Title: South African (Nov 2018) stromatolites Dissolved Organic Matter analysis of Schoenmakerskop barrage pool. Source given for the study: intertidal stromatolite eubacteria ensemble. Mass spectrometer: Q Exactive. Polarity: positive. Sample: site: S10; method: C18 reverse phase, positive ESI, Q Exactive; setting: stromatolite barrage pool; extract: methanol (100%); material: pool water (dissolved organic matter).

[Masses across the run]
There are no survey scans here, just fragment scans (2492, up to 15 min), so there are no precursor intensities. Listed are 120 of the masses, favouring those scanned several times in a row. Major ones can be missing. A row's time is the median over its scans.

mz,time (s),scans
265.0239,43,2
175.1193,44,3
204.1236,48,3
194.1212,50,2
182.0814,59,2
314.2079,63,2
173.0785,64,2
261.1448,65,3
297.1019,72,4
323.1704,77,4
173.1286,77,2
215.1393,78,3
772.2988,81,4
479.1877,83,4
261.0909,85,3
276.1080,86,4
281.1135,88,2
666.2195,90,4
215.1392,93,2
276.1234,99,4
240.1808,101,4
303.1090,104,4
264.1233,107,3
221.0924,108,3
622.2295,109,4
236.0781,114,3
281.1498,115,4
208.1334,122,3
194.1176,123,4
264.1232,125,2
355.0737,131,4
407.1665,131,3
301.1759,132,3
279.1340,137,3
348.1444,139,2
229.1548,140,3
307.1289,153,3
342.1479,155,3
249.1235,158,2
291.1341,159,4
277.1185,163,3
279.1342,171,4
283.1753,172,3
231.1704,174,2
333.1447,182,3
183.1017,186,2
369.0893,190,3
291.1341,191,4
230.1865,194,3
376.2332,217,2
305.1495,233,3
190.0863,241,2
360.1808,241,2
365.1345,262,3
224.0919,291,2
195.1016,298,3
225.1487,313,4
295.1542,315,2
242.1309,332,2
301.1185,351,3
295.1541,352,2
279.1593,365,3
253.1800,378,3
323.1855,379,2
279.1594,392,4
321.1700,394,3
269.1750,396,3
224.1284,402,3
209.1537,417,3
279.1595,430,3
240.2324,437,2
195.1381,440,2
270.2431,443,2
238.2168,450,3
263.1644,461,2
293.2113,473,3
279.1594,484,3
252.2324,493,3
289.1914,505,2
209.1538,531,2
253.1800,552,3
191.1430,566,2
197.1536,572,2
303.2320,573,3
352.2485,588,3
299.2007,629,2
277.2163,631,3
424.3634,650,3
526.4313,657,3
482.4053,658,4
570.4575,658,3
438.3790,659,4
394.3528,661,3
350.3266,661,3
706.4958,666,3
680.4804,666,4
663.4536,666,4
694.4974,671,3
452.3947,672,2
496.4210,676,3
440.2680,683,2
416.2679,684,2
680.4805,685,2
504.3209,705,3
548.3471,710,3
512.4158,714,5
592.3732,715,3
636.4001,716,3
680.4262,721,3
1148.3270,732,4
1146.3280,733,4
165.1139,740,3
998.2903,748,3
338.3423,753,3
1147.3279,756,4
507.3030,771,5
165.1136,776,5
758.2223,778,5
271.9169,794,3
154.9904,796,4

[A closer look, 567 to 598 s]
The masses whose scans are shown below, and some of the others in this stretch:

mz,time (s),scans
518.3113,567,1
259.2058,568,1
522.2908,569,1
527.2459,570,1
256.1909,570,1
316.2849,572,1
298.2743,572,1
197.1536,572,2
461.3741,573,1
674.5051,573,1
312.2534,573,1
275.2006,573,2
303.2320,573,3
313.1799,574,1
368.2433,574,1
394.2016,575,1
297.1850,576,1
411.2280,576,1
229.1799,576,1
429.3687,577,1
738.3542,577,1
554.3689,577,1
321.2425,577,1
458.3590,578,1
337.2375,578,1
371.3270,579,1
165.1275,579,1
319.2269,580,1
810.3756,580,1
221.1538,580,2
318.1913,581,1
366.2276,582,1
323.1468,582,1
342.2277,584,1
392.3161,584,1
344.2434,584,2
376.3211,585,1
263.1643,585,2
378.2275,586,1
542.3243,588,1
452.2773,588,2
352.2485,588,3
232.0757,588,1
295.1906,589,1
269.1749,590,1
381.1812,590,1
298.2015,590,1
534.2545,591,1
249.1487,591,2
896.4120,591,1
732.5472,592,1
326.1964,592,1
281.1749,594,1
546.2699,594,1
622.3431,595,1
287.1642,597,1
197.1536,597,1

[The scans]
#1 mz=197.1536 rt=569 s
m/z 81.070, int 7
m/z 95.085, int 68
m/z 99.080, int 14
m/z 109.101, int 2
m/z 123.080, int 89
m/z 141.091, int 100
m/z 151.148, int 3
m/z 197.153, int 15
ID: Ion formula C12H21O2+; adduct and structure open.
Peak assignments:
  81.070 = C6H9+ (loss of C6H12O2)
  95.085 = C7H11+ (loss of C5H10O2)
  99.080 = C6H11O+ (loss of C6H10O)
  123.080 = C8H11O+ (loss of C4H10O)
  141.091 = C8H13O2+ (loss of C4H8)
  197.153 = C12H21O2+ precursor

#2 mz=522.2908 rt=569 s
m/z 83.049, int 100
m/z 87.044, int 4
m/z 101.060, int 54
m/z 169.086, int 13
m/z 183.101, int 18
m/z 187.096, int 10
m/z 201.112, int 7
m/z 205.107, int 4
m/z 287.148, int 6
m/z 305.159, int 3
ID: Ion C24H44NO11+, likely [M+NH4]+ of C24H40O11; structure open. Likely class: Carboxylic acids and derivatives.
Peak assignments:
  83.049 = C5H7O+
  101.060 = C5H9O2+
  169.086 = C9H13O3+
  183.101 = C10H15O3+
  187.096 = C9H15O4+
  201.112 = C10H17O4+
  287.148 = C14H23O6+

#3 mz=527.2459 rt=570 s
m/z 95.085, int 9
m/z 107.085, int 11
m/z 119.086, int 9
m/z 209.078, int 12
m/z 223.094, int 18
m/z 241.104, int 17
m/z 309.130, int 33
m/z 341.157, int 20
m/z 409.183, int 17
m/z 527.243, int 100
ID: Elutes with scan 2, and the two masses fit one molecule, C24H40O11, as [M+NH4]+ there and [M+Na]+ here. So this ion is probably C24H40NaO11+.
Peak assignments:
  95.085 = C7H11+
  107.085 = C8H11+
  119.086 = C9H11+
  209.078 = C9H14NaO4+
  223.094 = C10H16NaO4+
  241.104 = C10H18NaO5+
  309.130 = C14H22NaO6+
  341.157 = C15H26NaO7+ (loss of C9H14O4)
  409.183 = C19H30NaO8+ (loss of C5H10O3)
  527.243 = C24H40NaO11+ precursor

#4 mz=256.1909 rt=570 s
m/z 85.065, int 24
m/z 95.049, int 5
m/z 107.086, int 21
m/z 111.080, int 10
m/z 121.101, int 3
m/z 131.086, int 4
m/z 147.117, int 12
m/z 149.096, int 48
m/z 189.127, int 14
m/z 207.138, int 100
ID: Ion C14H26NO3+, likely [M+NH4]+ of C14H22O3; structure open.
Peak assignments:
  85.065 = C5H9O+ (loss of C9H17NO2)
  95.049 = C6H7O+ (loss of C8H19NO2)
  107.086 = C8H11+ (loss of C6H15NO3)
  111.080 = C7H11O+ (loss of C7H15NO2)
  147.117 = C11H15+
  189.127 = C13H17O+
  207.138 = C13H19O2+

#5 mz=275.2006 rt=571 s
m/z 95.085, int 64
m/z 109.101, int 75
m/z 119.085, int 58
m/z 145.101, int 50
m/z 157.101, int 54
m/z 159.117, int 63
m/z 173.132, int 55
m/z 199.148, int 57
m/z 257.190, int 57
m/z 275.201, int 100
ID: Ion formula C18H27O2+; adduct and structure open.
Peak assignments:
  95.085 = C7H11+ (loss of C11H16O2)
  109.101 = C8H13+ (loss of C10H14O2)
  119.085 = C9H11+ (loss of C9H16O2)
  145.101 = C11H13+ (loss of C7H14O2)
  157.101 = C12H13+ (loss of C6H14O2)
  159.117 = C12H15+ (loss of C6H12O2)
  173.132 = C13H17+ (loss of C5H10O2)
  199.148 = C15H19+ (loss of C3H8O2)
  257.190 = C18H25O+ (loss of H2O)
  275.201 = C18H27O2+ precursor

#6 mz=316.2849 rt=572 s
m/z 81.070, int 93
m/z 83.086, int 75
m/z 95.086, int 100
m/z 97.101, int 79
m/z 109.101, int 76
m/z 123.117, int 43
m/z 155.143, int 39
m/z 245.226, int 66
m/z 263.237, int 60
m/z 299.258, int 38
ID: Ion formula C18H38NO3+; adduct and structure open.
Peak assignments:
  81.070 = C6H9+
  83.086 = C6H11+
  95.086 = C7H11+
  97.101 = C7H13+
  109.101 = C8H13+
  123.117 = C9H15+
  155.143 = C10H19O+ (loss of C8H19NO2)
  245.226 = C18H29+
  263.237 = C18H31O+ (loss of 2 H2O + NH3)
  299.258 = C18H35O3+ (loss of NH3)

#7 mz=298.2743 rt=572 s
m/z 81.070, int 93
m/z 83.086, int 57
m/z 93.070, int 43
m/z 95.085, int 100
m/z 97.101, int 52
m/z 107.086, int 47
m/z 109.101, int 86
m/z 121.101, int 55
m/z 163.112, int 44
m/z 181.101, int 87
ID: Ion formula C18H36NO2+; adduct and structure open. Likely class: Fatty Acyls.
Peak assignments:
  81.070 = C6H9+
  83.086 = C6H11+
  93.070 = C7H9+
  95.085 = C7H11+
  97.101 = C7H13+
  107.086 = C8H11+
  109.101 = C8H13+ (loss of C10H23NO2)
  163.112 = C11H15O+
Candidates for C18H35NO2 [M+H]+, with the chance of each:
  CCCCCCCCCC(=O)CCCCCCCC(N)=O (in silico): 0.17
  8-(3-octyloxiran-2-yl)octanamide, CCCCCCCCC1OC1CCCCCCCC(N)=O: 0.04
  none of these: 0.79

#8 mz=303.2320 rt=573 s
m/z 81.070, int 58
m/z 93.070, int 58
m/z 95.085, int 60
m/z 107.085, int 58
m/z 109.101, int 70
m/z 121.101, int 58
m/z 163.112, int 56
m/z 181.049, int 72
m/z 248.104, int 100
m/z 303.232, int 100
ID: Ion formula C20H31O2+; adduct and structure open.
Peak assignments:
  81.070 = C6H9+
  93.070 = C7H9+
  95.085 = C7H11+
  107.085 = C8H11+ (loss of C12H20O2)
  109.101 = C8H13+ (loss of C12H18O2)
  163.112 = C11H15O+ (loss of C9H16O)
  303.232 = C20H31O2+ precursor

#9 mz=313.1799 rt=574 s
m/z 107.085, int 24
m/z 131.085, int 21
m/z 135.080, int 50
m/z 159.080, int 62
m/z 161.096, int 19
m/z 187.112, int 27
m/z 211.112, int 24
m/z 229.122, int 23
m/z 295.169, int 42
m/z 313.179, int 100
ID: Ion formula C20H25O3+; adduct and structure open.
Peak assignments:
  107.085 = C8H11+
  131.085 = C10H11+ (loss of C10H14O3)
  135.080 = C9H11O+ (loss of C11H14O2)
  159.080 = C11H11O+ (loss of C9H14O2)
  161.096 = C11H13O+ (loss of C9H12O2)
  187.112 = C13H15O+ (loss of C7H10O2)
  211.112 = C15H15O+ (loss of C5H10O2)
  229.122 = C15H17O2+ (loss of C5H8O)
  295.169 = C20H23O2+ (loss of H2O)
  313.179 = C20H25O3+ precursor

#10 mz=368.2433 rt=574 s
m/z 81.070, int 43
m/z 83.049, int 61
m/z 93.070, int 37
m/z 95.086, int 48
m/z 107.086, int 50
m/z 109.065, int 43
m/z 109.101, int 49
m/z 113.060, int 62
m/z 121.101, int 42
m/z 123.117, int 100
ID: Ion formula C20H34NO5+; adduct and structure open.
Peak assignments:
  81.070 = C6H9+
  83.049 = C5H7O+
  93.070 = C7H9+
  95.086 = C7H11+
  107.086 = C8H11+
  109.065 = C7H9O+
  109.101 = C8H13+
  113.060 = C6H9O2+
  123.117 = C9H15+

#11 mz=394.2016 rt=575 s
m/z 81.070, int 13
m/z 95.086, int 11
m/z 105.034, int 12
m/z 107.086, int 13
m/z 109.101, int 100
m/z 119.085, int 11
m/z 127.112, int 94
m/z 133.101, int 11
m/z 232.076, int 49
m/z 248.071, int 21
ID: Tentative composition C24H28NO4+. Another ion of the same compound would help confirm this.
Peak assignments:
  81.070 = C6H9+
  95.086 = C7H11+
  105.034 = C7H5O+
  107.086 = C8H11+
  109.101 = C8H13+
  119.085 = C9H11+
  127.112 = C8H15O+
  232.076 = C16H10NO+ (loss of C8H18O3)
  248.071 = C16H10NO2+ (loss of C8H18O2)

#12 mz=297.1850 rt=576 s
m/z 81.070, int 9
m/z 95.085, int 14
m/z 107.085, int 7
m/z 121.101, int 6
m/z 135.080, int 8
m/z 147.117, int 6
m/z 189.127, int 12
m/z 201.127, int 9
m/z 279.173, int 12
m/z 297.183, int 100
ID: Ion formula C20H25O2+; adduct and structure open.
Peak assignments:
  81.070 = C6H9+
  95.085 = C7H11+
  107.085 = C8H11+ (loss of C12H14O2)
  135.080 = C9H11O+ (loss of C11H14O)
  147.117 = C11H15+ (loss of C9H10O2)
  189.127 = C13H17O+ (loss of C7H8O)
  201.127 = C14H17O+ (loss of C6H8O)
  279.173 = C20H23O+ (loss of H2O)
  297.183 = C20H25O2+ precursor

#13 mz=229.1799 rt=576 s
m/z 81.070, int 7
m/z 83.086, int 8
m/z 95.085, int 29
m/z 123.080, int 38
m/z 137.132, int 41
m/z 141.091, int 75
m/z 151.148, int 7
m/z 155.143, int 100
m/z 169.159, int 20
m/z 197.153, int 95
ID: Ion C13H25O3+, likely [M+H]+ of C13H24O3; structure open.
Peak assignments:
  81.070 = C6H9+ (loss of C7H16O3)
  83.086 = C6H11+ (loss of C7H14O3)
  95.085 = C7H11+ (loss of C6H14O3)
  123.080 = C8H11O+
  137.132 = C10H17+ (loss of C3H8O3)
  141.091 = C8H13O2+ (loss of C5H12O)
  151.148 = C11H19+ (loss of C2H6O3)
  155.143 = C10H19O+ (loss of C3H6O2)
  169.159 = C11H21O+ (loss of C2H4O2)
  197.153 = C12H21O2+ (loss of CH4O)

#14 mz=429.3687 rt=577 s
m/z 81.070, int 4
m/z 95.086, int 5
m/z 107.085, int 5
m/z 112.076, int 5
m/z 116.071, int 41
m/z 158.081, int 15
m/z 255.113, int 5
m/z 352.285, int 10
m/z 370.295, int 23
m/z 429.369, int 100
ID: Ion formula C24H49N2O4+; adduct and structure open. A better scan would help confirm this.
Peak assignments:
  81.070 = C6H9+
  95.086 = C7H11+
  107.085 = C8H11+
  112.076 = C6H10NO+
  116.071 = C5H10NO2+
  158.081 = C7H12NO3+
  352.285 = C21H38NO3+
  370.295 = C21H40NO4+ (loss of C3H9N)
  429.369 = C24H49N2O4+ precursor

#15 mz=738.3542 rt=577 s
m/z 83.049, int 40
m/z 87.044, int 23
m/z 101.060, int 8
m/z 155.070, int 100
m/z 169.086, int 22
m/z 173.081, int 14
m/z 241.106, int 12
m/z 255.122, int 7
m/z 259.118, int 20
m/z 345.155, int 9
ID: Ion C33H56NO17+, likely [M+NH4]+ of C33H52O17; structure open. Likely class: Carboxylic acids and derivatives.
Peak assignments:
  83.049 = C5H7O+
  87.044 = C4H7O2+
  101.060 = C5H9O2+
  155.070 = C8H11O3+
  169.086 = C9H13O3+
  173.081 = C8H13O4+
  241.106 = C12H17O5+
  259.118 = C12H19O6+
  345.155 = C16H25O8+

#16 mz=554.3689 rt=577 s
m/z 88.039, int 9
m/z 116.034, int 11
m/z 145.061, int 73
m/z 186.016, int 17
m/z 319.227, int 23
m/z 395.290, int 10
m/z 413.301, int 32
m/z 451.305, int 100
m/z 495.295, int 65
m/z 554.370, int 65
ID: Neutral losses: C3H9N to 495.295. Fragments with one fitting formula: 145.061 C5H9N2O3+, 116.034 C4H6NO3+, 88.039 C3H6NO2+.

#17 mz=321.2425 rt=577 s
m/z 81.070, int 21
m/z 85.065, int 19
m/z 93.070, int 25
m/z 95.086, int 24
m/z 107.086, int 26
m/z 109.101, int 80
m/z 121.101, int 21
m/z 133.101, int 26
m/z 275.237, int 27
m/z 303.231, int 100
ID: Tentatively 12,15-Epoxy-13,14-dimethyloctadeca-12,14,16-trienoic acid, CC=Cc1oc(CCCCCCCCCCC(=O)O)c(C)c1C or a related isomer (C20H32O3, [M+H]+).
Peak assignments:
  81.070 = C6H9+
  85.065 = C5H9O+
  93.070 = C7H9+
  95.086 = C7H11+
  107.086 = C8H11+
  109.101 = C8H13+
  275.237 = C19H31O+ (loss of CH2O2)
  303.231 = C20H31O2+ (loss of H2O)

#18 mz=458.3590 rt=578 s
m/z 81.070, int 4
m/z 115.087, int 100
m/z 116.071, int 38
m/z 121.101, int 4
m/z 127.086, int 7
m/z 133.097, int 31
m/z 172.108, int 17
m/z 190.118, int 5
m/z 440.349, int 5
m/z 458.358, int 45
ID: Ion C24H48N3O5+, likely [M+H]+ of C24H47N3O5; structure open. Likely class: Carboxylic acids and derivatives.
Peak assignments:
  81.070 = C6H9+
  115.087 = C5H11N2O+
  116.071 = C5H10NO2+
  127.086 = C6H11N2O+
  172.108 = C7H14N3O2+
  190.118 = C7H16N3O3+
  440.349 = C24H46N3O4+ (loss of H2O)
  458.358 = C24H48N3O5+ precursor
Candidates for C24H47N3O5 [M+H]+, with the chance of each:
  CCCCCCCCCCCCCCC(O)CC(=O)NCC(=O)NC(CCCN)C(=O)O (in silico): 0.22
  none of these: 0.78

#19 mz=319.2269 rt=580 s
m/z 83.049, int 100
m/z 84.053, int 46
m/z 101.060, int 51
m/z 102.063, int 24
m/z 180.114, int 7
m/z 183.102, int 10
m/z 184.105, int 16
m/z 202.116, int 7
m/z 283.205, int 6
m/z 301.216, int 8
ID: Ion C20H31O3+, likely [M+H]+ of C20H30O3; structure open.
Peak assignments:
  83.049 = C5H7O+
  101.060 = C5H9O2+
  183.102 = C10H15O3+ (loss of C10H16)
  283.205 = C20H27O+ (loss of 2 H2O)
  301.216 = C20H29O2+ (loss of H2O)

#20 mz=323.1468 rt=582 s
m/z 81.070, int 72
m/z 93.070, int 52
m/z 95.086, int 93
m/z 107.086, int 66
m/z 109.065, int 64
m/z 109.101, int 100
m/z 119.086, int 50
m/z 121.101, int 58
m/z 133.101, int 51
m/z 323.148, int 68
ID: Ion C15H24NaO6+, likely [M+Na]+ of C15H24O6; structure open.
Peak assignments:
  81.070 = C6H9+
  93.070 = C7H9+
  95.086 = C7H11+
  107.086 = C8H11+
  109.065 = C7H9O+
  109.101 = C8H13+
  119.086 = C9H11+
  323.148 = C15H24NaO6+ precursor

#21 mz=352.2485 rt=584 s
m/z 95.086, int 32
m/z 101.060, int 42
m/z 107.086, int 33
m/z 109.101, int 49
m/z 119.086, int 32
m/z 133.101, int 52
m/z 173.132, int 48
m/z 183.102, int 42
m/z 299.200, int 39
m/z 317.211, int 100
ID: Ion C20H34NO4+, likely [M+NH4]+ of C20H30O4; structure open.
Peak assignments:
  95.086 = C7H11+
  101.060 = C5H9O2+
  107.086 = C8H11+
  109.101 = C8H13+
  119.086 = C9H11+
  173.132 = C13H17+ (loss of C7H17NO4)
  183.102 = C10H15O3+ (loss of C10H19NO)
  299.200 = C20H27O2+ (loss of 2 H2O + NH3)
  317.211 = C20H29O3+ (loss of H2O + NH3)

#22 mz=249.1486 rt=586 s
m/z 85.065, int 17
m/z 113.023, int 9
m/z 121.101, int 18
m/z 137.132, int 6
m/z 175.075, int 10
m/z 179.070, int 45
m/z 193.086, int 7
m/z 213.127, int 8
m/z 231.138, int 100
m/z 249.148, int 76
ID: Ion C15H21O3+, likely [M+H]+ of C15H20O3; structure open.
Peak assignments:
  85.065 = C5H9O+ (loss of C10H12O2)
  113.023 = C5H5O3+ (loss of C10H16)
  137.132 = C10H17+ (loss of C5H4O3)
  175.075 = C11H11O2+ (loss of C4H10O)
  179.070 = C10H11O3+ (loss of C5H10)
  193.086 = C11H13O3+ (loss of C4H8)
  213.127 = C15H17O+ (loss of 2 H2O)
  231.138 = C15H19O2+ (loss of H2O)
  249.148 = C15H21O3+ precursor

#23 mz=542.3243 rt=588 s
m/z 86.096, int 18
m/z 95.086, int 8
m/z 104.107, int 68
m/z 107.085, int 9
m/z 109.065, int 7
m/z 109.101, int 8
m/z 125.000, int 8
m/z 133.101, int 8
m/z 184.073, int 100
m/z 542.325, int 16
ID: Level 3: LPC 20:5 | C28H48NO7P | [M+H]+.
Peak assignments:
  86.096 = C5H12N+
  95.086 = C7H11+
  104.107 = C5H14NO+
  107.085 = C8H11+
  109.065 = C7H9O+
  109.101 = C8H13+
  125.000 = C2H6O4P+
  184.073 = C5H15NO4P+
  542.325 = C28H49NO7P+ precursor

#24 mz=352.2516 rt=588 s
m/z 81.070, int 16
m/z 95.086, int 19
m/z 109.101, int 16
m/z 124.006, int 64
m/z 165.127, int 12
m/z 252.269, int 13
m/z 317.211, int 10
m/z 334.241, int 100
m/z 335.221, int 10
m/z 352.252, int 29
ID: Ion C17H38NO4S+, likely [M+H]+ of C17H37NO4S; structure open.
Peak assignments:
  81.070 = C6H9+
  95.086 = C7H11+
  109.101 = C8H13+
  124.006 = C2H6NO3S+
  165.127 = C11H17O+
  252.269 = C17H34N+
  334.241 = C17H36NO3S+ (loss of H2O)
  352.252 = C17H38NO4S+ precursor

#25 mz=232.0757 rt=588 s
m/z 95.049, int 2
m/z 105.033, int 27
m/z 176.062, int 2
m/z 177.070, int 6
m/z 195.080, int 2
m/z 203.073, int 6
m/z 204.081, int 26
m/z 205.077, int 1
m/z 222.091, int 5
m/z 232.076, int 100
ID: Likely 2-Cyano-3,3-diphenylacrylic acid, N#CC(C(=O)O)=C(c1ccccc1)c1ccccc1 (C16H11NO2, [M+H-H2O]+). Likely class: Benzene and substituted derivatives.
Peak assignments:
  105.033 = C7H5O+ (loss of C9H5N)
  177.070 = C14H9+ (loss of C2HNO)
  203.073 = C15H9N+•
  204.081 = C15H10N+ (loss of CO)
  232.076 = C16H10NO+ precursor
Candidates for C16H11NO2 [M+H-H2O]+, with the chance of each:
  2-Cyano-3,3-diphenylacrylic acid, N#CC(C(=O)O)=C(c1ccccc1)c1ccccc1: 0.80
  none of these: 0.20

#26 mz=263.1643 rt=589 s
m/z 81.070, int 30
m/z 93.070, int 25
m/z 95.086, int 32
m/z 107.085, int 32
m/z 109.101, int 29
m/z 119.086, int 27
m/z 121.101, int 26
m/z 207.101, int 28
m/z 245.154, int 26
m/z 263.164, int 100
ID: Ion formula C16H23O3+; adduct and structure open.
Peak assignments:
  81.070 = C6H9+ (loss of C10H14O3)
  93.070 = C7H9+ (loss of C9H14O3)
  95.086 = C7H11+ (loss of C9H12O3)
  107.085 = C8H11+ (loss of C8H12O3)
  109.101 = C8H13+ (loss of C8H10O3)
  119.086 = C9H11+ (loss of C7H12O3)
  207.101 = C12H15O3+ (loss of C4H8)
  245.154 = C16H21O2+ (loss of H2O)
  263.164 = C16H23O3+ precursor

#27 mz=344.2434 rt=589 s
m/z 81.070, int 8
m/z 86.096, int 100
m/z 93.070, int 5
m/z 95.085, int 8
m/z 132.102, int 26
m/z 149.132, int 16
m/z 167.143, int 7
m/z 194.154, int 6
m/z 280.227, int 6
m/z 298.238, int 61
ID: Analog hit: 3-hydroxydecanoyl leucine | CCCCCCCC(O)CC(=O)NC(CC(C)C)C(=O)O | [M+H]+ | delta +42.0106 | +C2H2O. So [M+H]+ of C18H33NO5. The scaffold is a hypothesis.
Peak assignments:
  81.070 = C6H9+
  86.096 = C5H12N+
  93.070 = C7H9+
  95.085 = C7H11+
  132.102 = C6H14NO2+
  280.227 = C17H30NO2+ (loss of CH2O2 + H2O)
  298.238 = C17H32NO3+ (loss of CH2O2)

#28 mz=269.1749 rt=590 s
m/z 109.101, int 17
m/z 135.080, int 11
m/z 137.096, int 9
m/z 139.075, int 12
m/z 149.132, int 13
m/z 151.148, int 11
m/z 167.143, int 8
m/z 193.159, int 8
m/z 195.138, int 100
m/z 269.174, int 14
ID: Ion C15H25O4+, likely [M+H]+ of C15H24O4; structure open.
Peak assignments:
  109.101 = C8H13+ (loss of C7H12O4)
  135.080 = C9H11O+ (loss of C6H14O3)
  137.096 = C9H13O+ (loss of C6H12O3)
  139.075 = C8H11O2+ (loss of C7H14O2)
  149.132 = C11H17+ (loss of C4H8O4)
  151.148 = C11H19+ (loss of C4H6O4)
  167.143 = C11H19O+ (loss of C4H6O3)
  193.159 = C13H21O+ (loss of C2H4O3)
  195.138 = C12H19O2+ (loss of C3H6O2)
  269.174 = C15H25O4+ precursor

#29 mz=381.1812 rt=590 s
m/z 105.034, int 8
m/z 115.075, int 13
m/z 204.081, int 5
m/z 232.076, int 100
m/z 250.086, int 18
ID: Ion C22H25N2O4+, likely [M+NH4]+ of C22H21NO4; structure open. Likely class: Benzene and substituted derivatives.
Peak assignments:
  105.034 = C7H5O+
  115.075 = C6H11O2+
  204.081 = C15H10N+ (loss of C7H15NO4)
  232.076 = C16H10NO+ (loss of C6H15NO3)
  250.086 = C16H12NO2+ (loss of C6H13NO2)
Candidates for C22H21NO4 [M+NH4]+, with the chance of each:
  CCC(COC(=O)C(C#N)=C(c1ccccc1)c1ccccc1)CC(=O)O: 0.35
  N#CC(C(=O)OCCCCCC(=O)O)=C(c1ccccc1)c1ccccc1 (in silico): 0.13
  none of these: 0.52

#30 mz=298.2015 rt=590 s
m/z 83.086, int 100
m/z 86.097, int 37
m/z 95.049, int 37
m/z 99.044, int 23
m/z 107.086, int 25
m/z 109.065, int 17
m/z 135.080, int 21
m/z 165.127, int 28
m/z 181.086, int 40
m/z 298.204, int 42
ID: Ion formula C16H28NO4+; adduct and structure open.
Peak assignments:
  83.086 = C6H11+
  95.049 = C6H7O+
  99.044 = C5H7O2+ (loss of C11H21NO2)
  107.086 = C8H11+ (loss of C8H17NO4)
  109.065 = C7H9O+ (loss of C9H19NO3)
  135.080 = C9H11O+ (loss of C7H17NO3)
  165.127 = C11H17O+ (loss of C5H11NO3)
  181.086 = C10H13O3+ (loss of C6H15NO)
  298.204 = C16H28NO4+ precursor

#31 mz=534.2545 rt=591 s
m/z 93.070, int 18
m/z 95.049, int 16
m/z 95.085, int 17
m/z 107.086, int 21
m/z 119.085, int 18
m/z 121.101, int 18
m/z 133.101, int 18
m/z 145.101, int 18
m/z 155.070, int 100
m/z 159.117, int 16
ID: Ion C24H40NO12+, likely [M+NH4]+ of C24H36O12; structure open.
Peak assignments:
  93.070 = C7H9+
  95.049 = C6H7O+
  95.085 = C7H11+
  107.086 = C8H11+
  119.085 = C9H11+
  145.101 = C11H13+
  155.070 = C8H11O3+
  159.117 = C12H15+
Candidates for C24H36O12 [M+NH4]+, with the chance of each:
  CC1CC(=O)OC(C)CC(=O)OC(C)CC(=O)OC(C)CC(=O)OC(C)CC(=O)OC(C)CC(=O)O1: 0.37
  none of these: 0.63

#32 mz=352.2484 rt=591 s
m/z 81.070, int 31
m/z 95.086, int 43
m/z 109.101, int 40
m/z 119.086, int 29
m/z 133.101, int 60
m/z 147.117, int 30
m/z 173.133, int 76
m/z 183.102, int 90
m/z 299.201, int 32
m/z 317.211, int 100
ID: Ion C20H34NO4+, likely [M+NH4]+ of C20H30O4; structure open.
Peak assignments:
  81.070 = C6H9+
  95.086 = C7H11+
  109.101 = C8H13+
  119.086 = C9H11+
  147.117 = C11H15+
  173.133 = C13H17+ (loss of C7H17NO4)
  183.102 = C10H15O3+ (loss of C10H19NO)
  299.201 = C20H27O2+ (loss of 2 H2O + NH3)
  317.211 = C20H29O3+ (loss of H2O + NH3)

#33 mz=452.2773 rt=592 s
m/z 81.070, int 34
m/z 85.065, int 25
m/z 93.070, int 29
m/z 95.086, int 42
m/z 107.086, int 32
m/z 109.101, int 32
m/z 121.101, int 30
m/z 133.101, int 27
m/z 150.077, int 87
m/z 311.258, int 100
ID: lysophosphatidylethanolamine; LPE 16:1; C21H42NO7P; [M+H]+. Double-bond position and branching are not determined.
Peak assignments:
  81.070 = C6H9+
  85.065 = C5H9O+
  93.070 = C7H9+
  95.086 = C7H11+
  107.086 = C8H11+
  109.101 = C8H13+
  311.258 = C19H35O3+ (loss of C2H8NO4P)

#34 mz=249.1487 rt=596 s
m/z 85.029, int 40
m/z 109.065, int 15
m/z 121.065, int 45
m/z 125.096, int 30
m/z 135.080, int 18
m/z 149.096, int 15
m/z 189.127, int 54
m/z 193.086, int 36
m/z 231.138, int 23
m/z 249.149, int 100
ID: Ion formula C15H21O3+; adduct and structure open.
Peak assignments:
  85.029 = C4H5O2+ (loss of C11H16O)
  109.065 = C7H9O+ (loss of C8H12O2)
  121.065 = C8H9O+ (loss of C7H12O2)
  125.096 = C8H13O+ (loss of C7H8O2)
  135.080 = C9H11O+ (loss of C6H10O2)
  149.096 = C10H13O+ (loss of C5H8O2)
  189.127 = C13H17O+ (loss of C2H4O2)
  193.086 = C11H13O3+ (loss of C4H8)
  231.138 = C15H19O2+ (loss of H2O)
  249.149 = C15H21O3+ precursor

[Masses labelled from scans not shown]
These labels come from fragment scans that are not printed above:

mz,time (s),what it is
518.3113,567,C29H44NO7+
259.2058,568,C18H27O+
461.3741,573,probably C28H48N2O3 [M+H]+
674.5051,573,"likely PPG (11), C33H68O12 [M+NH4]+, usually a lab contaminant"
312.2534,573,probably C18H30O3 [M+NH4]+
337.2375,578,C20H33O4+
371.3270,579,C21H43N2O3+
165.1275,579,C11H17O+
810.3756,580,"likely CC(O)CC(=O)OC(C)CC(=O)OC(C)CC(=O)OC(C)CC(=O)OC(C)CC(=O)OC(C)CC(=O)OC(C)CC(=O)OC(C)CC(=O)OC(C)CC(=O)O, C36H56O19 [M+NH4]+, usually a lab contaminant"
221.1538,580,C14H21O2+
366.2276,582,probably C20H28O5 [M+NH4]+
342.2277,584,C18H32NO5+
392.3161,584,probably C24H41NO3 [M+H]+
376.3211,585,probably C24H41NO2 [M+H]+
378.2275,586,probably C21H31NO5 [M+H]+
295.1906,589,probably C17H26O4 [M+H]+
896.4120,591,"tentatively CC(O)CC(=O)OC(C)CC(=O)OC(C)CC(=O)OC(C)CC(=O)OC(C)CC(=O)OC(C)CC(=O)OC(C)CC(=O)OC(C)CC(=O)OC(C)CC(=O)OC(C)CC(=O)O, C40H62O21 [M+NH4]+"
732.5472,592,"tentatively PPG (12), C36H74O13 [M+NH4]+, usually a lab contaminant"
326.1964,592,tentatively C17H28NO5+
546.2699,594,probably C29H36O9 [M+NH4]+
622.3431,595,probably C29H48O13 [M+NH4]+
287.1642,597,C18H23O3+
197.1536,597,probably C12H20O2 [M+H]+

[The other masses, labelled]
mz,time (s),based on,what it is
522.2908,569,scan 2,probably C24H40O11 [M+NH4]+
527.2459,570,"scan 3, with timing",probably [M+Na]+ of the molecule that gives 522.2908 (C24H40O11)
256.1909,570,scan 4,probably C14H22O3 [M+NH4]+
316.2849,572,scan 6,C18H38NO3+
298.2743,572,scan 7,C18H36NO2+
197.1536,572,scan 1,C12H21O2+
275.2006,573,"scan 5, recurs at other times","C18H27O2+ (perhaps background, or a peak's tail)"
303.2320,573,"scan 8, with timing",probably [M+H-H2O]+ of the molecule that gives 321.2425 (C20H32O3)
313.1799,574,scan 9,C20H25O3+
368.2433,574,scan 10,C20H34NO5+
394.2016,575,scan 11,tentatively C24H28NO4+
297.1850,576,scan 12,C20H25O2+
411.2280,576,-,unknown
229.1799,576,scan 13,probably C13H24O3 [M+H]+
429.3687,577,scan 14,probably C24H49N2O4+
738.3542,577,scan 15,probably C33H52O17 [M+NH4]+
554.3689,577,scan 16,unknown
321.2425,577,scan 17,"tentatively 12,15-Epoxy-13,14-dimethyloctadeca-12,14,16-trienoic acid or an isomer, C20H32O3 [M+H]+"
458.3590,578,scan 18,probably C24H47N3O5 [M+H]+
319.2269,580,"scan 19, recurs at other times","probably C20H30O3 [M+H]+ (perhaps background, or a peak's tail)"
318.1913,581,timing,probably [M+NH4]+ of the molecule that gives 323.1468 (C15H24O6)
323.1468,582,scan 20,probably C15H24O6 [M+Na]+
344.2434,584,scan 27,probably C18H33NO5 [M+H]+
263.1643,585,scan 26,C16H23O3+
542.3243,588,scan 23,"LPC 20:5, C28H48NO7P [M+H]+"
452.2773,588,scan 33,"LPE 16:1, C21H42NO7P [M+H]+"
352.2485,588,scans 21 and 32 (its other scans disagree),probably C20H30O4 [M+NH4]+
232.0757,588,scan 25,"likely 2-Cyano-3,3-diphenylacrylic acid, C16H11NO2 [M+H-H2O]+"
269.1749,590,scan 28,probably C15H24O4 [M+H]+
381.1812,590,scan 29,probably C22H21NO4 [M+NH4]+
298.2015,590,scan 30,C16H28NO4+
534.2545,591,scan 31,probably C24H36O12 [M+NH4]+
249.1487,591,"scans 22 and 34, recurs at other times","probably C15H20O3 [M+H]+ (perhaps background, or a peak's tail)"
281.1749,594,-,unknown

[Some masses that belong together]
- At 569 s, 2 masses probably come from one molecule, C24H40O11: 522.2908 [M+NH4]+ and 527.2459 [M+Na]+.
- At 577 s, 2 masses probably come from one molecule, tentatively 12,15-Epoxy-13,14-dimethyloctadeca-12,14,16-trienoic acid or an isomer (C20H32O3): 321.2425 [M+H]+ and 303.2320 [M+H-H2O]+.
- At 582 s, 2 masses probably come from one molecule, C15H24O6: 323.1468 [M+Na]+ and 318.1913 [M+NH4]+.